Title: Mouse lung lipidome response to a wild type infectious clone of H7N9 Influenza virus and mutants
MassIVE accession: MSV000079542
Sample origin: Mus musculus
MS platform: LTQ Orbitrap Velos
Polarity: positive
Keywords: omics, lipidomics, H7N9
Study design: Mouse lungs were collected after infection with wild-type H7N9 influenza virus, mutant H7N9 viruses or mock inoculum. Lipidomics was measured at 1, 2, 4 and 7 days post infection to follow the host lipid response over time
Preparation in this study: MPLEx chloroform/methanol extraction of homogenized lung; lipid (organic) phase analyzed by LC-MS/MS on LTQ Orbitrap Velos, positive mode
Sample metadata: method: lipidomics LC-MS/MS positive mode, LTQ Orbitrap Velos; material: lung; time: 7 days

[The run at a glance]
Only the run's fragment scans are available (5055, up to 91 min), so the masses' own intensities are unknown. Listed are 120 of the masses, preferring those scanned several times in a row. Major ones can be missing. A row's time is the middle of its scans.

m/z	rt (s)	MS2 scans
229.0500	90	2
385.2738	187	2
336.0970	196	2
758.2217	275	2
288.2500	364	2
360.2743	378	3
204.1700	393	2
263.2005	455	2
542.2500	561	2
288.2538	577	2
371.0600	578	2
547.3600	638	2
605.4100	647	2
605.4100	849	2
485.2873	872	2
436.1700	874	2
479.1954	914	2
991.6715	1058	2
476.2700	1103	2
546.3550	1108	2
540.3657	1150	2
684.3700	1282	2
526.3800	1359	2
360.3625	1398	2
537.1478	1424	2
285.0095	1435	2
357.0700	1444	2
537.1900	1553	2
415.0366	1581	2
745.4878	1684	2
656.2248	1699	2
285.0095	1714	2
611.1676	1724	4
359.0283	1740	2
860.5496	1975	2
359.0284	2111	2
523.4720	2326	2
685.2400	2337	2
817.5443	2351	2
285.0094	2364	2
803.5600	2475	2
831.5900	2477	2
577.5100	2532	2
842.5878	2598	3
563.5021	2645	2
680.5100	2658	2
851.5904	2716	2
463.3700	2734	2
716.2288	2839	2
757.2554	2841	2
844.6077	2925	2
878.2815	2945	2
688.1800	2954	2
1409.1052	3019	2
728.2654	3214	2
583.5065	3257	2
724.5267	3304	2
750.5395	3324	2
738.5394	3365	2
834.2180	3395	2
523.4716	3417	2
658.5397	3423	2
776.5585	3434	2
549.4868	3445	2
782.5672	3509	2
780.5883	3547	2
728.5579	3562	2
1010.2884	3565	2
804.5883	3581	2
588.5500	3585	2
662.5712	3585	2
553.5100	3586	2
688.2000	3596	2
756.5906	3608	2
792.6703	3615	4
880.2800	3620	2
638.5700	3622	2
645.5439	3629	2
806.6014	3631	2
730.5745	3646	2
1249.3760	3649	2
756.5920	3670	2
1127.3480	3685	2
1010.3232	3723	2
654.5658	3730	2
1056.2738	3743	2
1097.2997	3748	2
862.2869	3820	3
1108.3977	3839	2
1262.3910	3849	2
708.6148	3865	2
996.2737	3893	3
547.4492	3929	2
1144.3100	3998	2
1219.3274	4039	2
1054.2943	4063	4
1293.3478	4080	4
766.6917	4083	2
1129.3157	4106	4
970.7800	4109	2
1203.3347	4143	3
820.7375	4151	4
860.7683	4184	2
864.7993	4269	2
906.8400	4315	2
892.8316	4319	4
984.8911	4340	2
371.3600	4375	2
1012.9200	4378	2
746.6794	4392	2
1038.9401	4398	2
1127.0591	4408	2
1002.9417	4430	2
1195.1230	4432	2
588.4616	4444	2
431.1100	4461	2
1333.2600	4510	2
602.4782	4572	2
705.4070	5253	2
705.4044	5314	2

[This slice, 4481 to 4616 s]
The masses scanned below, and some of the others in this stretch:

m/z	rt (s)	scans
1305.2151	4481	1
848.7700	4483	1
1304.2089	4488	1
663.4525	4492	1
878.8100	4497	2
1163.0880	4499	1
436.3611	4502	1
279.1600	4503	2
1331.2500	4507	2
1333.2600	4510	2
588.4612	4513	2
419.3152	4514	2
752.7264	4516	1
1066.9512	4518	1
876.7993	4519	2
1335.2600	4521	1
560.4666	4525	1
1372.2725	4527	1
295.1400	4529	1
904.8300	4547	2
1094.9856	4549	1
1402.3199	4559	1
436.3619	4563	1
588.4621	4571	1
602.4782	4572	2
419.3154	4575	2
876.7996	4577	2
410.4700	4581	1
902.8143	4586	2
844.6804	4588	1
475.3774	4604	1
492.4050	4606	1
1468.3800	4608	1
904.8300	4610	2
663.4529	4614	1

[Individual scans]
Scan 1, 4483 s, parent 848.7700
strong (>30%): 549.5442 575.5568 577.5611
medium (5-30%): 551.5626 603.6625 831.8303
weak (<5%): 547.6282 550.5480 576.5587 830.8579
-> Composition C53H102NO6+; not identified further. This scan alone may not settle the call.

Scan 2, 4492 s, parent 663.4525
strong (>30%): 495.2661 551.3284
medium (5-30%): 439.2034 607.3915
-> Level 2: Tris(2,4-di-tert-butylphenyl)phosphate | C42H63O4P | [M+H]+ | CC(C)(C)c1ccc(OP(=O)(Oc2ccc(C(C)(C)C)cc2C(C)(C)C)Oc2ccc(C(C)(C)C)cc2C(C)(C)C)c(C(C)(C)C)c1.
Peaks: 439.2034 C26H32O4P+ | 495.2661 C30H40O4P+ | 551.3284 C34H48O4P+ | 607.3915 C38H56O4P+ (loss of C4H8)

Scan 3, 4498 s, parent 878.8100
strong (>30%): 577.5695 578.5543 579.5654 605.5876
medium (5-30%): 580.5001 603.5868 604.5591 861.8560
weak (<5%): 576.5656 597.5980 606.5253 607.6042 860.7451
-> Ion formula probably C55H106NO6+. What was isolated is the M+2 isotope of that ion.

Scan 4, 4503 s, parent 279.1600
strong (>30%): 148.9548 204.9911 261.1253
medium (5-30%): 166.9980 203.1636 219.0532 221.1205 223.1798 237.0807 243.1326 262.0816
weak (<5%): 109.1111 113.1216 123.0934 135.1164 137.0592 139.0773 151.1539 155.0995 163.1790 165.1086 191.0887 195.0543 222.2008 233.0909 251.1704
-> Ion formula probably C16H23O4+. This scan alone may not settle the call. Much of the strong signal is not assigned to this ion.

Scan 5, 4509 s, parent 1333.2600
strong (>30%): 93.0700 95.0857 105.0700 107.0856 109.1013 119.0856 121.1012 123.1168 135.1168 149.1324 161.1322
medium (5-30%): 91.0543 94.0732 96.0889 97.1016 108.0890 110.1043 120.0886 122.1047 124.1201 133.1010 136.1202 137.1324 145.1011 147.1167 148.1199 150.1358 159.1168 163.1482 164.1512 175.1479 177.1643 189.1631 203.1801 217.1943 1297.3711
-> Fragments with one fitting formula: 163.1482 C12H19+, 161.1322 C12H17+, 159.1168 C12H15+, 149.1324 C11H17+, 147.1167 C11H15+, 145.1011 C11H13+, 137.1324 C10H17+, 135.1168 C10H15+, 133.1010 C10H13+, 123.1168 C9H15+, 121.1012 C9H13+, 119.0856 C9H11+, 109.1013 C8H13+, 107.0856 C8H11+, 105.0700 C8H9+, 97.1016 C7H13+, 95.0857 C7H11+, 93.0700 C7H9+, 91.0543 C7H7+. Commonly read as 91.0543 (benzyl or tropylium), though other structures fit. No confident formula. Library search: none.

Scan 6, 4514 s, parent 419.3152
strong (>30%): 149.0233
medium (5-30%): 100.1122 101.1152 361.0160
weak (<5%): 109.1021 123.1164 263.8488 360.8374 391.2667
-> Likely formula C26H42O4 ([M+H]+, ion C26H43O4+).
Peaks: 149.0233 C8H5O3+

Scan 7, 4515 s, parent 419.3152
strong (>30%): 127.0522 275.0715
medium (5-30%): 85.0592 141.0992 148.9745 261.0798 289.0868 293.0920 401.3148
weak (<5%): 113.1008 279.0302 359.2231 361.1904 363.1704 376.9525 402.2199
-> Composition C26H43O4+; not identified further. This scan alone may not settle the call. Much of the strong signal is not assigned to this ion.

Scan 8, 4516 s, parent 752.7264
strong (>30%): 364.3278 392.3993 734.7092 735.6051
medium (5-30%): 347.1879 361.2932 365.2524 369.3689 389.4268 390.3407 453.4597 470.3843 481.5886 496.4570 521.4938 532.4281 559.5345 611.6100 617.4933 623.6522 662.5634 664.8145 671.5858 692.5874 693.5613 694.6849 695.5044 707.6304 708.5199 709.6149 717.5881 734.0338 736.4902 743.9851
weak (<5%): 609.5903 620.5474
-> Ion formula probably C51H94NO2+.

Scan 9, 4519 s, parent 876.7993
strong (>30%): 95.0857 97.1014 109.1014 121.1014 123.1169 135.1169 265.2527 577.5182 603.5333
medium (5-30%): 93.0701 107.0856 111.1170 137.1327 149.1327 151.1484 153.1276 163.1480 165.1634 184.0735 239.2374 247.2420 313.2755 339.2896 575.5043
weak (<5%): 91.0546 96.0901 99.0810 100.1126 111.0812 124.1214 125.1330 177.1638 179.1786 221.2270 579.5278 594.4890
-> Lipid: TG 52:2 (C55H102O6, [M+NH4]+).
Peaks: 93.0701 C7H9+ | 95.0857 C7H11+ | 97.1014 C7H13+ | 100.1126 C6H14N+ | 107.0856 C8H11+ | 109.1014 C8H13+ | 111.1170 C8H15+ | 121.1014 C9H13+ | 123.1169 C9H15+ | 135.1169 C10H15+ | 137.1327 C10H17+ | 149.1327 C11H17+ | 151.1484 C11H19+ | 153.1276 C10H17O+ | 163.1480 C12H19+ | 165.1634 C12H21+ | 177.1638 C13H21+ | 239.2374 C16H31O+ | 247.2420 C18H31+ | 265.2527 C18H33O+ | 313.2755 C19H37O3+ | 339.2896 C21H39O3+ | 575.5043 C37H67O4+ | 577.5182 C37H69O4+ | 603.5333 C39H71O4+

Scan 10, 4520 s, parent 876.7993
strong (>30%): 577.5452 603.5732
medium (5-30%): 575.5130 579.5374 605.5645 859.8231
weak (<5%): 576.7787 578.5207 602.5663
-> Composition C55H106NO6+; not identified further. This scan alone may not settle the call.
Peaks: 579.5374 C37H71O4+ | 603.5732 C40H75O3+

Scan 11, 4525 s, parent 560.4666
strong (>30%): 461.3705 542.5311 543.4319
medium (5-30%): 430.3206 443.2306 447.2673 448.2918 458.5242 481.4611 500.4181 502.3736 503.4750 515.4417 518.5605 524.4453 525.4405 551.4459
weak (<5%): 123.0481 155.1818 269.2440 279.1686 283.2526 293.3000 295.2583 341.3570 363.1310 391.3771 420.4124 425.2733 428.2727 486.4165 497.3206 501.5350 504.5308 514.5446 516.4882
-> Composition C35H62NO4+; not identified further. This scan alone may not settle the call. Much of the strong signal is not assigned to this ion.

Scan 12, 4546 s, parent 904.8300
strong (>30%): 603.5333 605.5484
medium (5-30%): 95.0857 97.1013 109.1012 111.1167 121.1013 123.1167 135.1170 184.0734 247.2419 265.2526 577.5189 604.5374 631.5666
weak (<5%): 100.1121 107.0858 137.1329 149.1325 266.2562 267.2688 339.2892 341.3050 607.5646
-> [M+NH4]+ of TG 54:2, C57H106O6 (rule-based lipid annotation).
Peaks: 95.0857 C7H11+ | 97.1013 C7H13+ | 109.1012 C8H13+ | 111.1167 C8H15+ | 121.1013 C9H13+ | 123.1167 C9H15+ | 135.1170 C10H15+ | 149.1325 C11H17+ | 247.2419 C18H31+ | 265.2526 C18H33O+ | 577.5189 C37H69O4+ | 603.5333 C39H71O4+ | 605.5484 C39H73O4+ | 631.5666 C41H75O4+

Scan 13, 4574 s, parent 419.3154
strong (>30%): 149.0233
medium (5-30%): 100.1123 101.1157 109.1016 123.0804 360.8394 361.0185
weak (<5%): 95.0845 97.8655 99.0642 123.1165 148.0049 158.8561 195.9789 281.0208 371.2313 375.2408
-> Likely formula C26H42O4 ([M+H]+, ion C26H43O4+).
Peaks: 109.1016 C8H13+ | 123.0804 C8H11O+ | 149.0233 C8H5O3+

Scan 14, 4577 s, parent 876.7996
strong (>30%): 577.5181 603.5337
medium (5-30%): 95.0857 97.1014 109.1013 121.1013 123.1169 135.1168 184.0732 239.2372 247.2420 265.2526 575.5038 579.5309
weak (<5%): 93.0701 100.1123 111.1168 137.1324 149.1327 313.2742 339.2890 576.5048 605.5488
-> [M+NH4]+ of TG 52:2, C55H102O6 (rule-based lipid annotation). Only the total of carbons and double bonds is known.
Peaks: 95.0857 C7H11+ | 97.1014 C7H13+ | 109.1013 C8H13+ | 121.1013 C9H13+ | 123.1169 C9H15+ | 135.1168 C10H15+ | 239.2372 C16H31O+ | 247.2420 C18H31+ | 265.2526 C18H33O+ | 575.5038 C37H67O4+ | 577.5181 C37H69O4+ | 603.5337 C39H71O4+

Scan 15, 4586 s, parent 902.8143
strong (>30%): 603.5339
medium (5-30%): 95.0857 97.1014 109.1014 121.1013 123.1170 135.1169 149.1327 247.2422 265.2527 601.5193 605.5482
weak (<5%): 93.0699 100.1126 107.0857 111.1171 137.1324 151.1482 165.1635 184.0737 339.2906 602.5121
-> triacylglycerol; TG 54:3; C57H104O6; [M+NH4]+.
Peaks: 95.0857 C7H11+ | 97.1014 C7H13+ | 109.1014 C8H13+ | 121.1013 C9H13+ | 123.1170 C9H15+ | 135.1169 C10H15+ | 149.1327 C11H17+ | 247.2422 C18H31+ | 265.2527 C18H33O+ | 601.5193 C39H69O4+ | 603.5339 C39H71O4+ | 605.5482 C39H73O4+

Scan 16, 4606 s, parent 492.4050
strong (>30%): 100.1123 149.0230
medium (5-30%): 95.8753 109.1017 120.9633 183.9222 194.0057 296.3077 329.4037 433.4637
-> Fragments with one fitting formula: 109.1017 C8H13+, 100.1123 C6H14N+. No confident formula. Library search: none.

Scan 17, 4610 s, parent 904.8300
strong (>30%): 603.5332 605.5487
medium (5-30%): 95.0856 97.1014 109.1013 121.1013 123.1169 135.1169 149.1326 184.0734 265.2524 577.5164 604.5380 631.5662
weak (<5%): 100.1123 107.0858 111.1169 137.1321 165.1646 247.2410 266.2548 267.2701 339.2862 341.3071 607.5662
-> [M+NH4]+ of TG 54:2, C57H106O6 (rule-based lipid annotation).
Peaks: 95.0856 C7H11+ | 97.1014 C7H13+ | 100.1123 C6H14N+ | 109.1013 C8H13+ | 111.1169 C8H15+ | 121.1013 C9H13+ | 123.1169 C9H15+ | 135.1169 C10H15+ | 149.1326 C11H17+ | 247.2410 C18H31+ | 265.2524 C18H33O+ | 577.5164 C37H69O4+ | 603.5332 C39H71O4+ | 605.5487 C39H73O4+ | 607.5662 C39H75O4+ | 631.5662 C41H75O4+

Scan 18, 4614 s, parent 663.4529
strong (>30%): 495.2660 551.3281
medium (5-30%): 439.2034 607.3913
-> [M+H]+ of Tris(2,4-di-tert-butylphenyl)phosphate (C42H63O4P); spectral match. CC(C)(C)c1ccc(OP(=O)(Oc2ccc(C(C)(C)C)cc2C(C)(C)C)Oc2ccc(C(C)(C)C)cc2C(C)(C)C)c(C(C)(C)C)c1.
Peaks: 439.2034 C26H32O4P+ | 495.2660 C30H40O4P+ | 551.3281 C34H48O4P+ | 607.3913 C38H56O4P+ (loss of C4H8)

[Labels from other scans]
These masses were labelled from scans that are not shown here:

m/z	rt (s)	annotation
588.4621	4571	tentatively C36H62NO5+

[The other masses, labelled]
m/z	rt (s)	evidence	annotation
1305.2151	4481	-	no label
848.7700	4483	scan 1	probably C53H102NO6+
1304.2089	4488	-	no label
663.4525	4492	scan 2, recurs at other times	putatively Tris(2,4-di-tert-butylphenyl)phosphate, C42H63O4P [M+H]+, usually a lab contaminant (perhaps background, or a peak's tail)
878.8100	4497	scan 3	perhaps an isotope peak of C55H106NO6+
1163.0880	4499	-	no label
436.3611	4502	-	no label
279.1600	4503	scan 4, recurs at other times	tentatively C16H23O4+ (the spectrum may be mixed) (perhaps background, or a peak's tail)
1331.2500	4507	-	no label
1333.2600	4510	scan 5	no label
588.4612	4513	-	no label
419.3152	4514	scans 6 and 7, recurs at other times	probably C26H42O4 [M+H]+ (perhaps background, or a peak's tail)
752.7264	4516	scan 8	tentatively C51H94NO2+
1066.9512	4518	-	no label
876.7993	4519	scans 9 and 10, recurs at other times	TG 52:2, C55H102O6 [M+NH4]+ (perhaps background, or a peak's tail)
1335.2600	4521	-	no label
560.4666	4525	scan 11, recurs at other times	probably C35H62NO4+ (the spectrum may be mixed) (perhaps background, or a peak's tail)
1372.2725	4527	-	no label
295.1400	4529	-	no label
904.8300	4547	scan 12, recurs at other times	TG 54:2, C57H106O6 [M+NH4]+ (perhaps background, or a peak's tail)
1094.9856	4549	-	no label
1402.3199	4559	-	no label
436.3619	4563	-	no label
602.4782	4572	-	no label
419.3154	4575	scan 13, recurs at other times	probably C26H42O4 [M+H]+ (perhaps background, or a peak's tail)
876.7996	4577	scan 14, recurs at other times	TG 52:2, C55H102O6 [M+NH4]+ (perhaps background, or a peak's tail)
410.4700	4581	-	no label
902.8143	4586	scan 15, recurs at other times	TG 54:3, C57H104O6 [M+NH4]+ (perhaps background, or a peak's tail)
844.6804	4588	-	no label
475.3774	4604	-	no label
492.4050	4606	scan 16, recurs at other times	no label (perhaps background, or a peak's tail)
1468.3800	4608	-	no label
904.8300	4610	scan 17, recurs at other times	TG 54:2, C57H106O6 [M+NH4]+ (perhaps background, or a peak's tail)
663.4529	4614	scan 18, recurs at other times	putatively Tris(2,4-di-tert-butylphenyl)phosphate, C42H63O4P [M+H]+, usually a lab contaminant (perhaps background, or a peak's tail)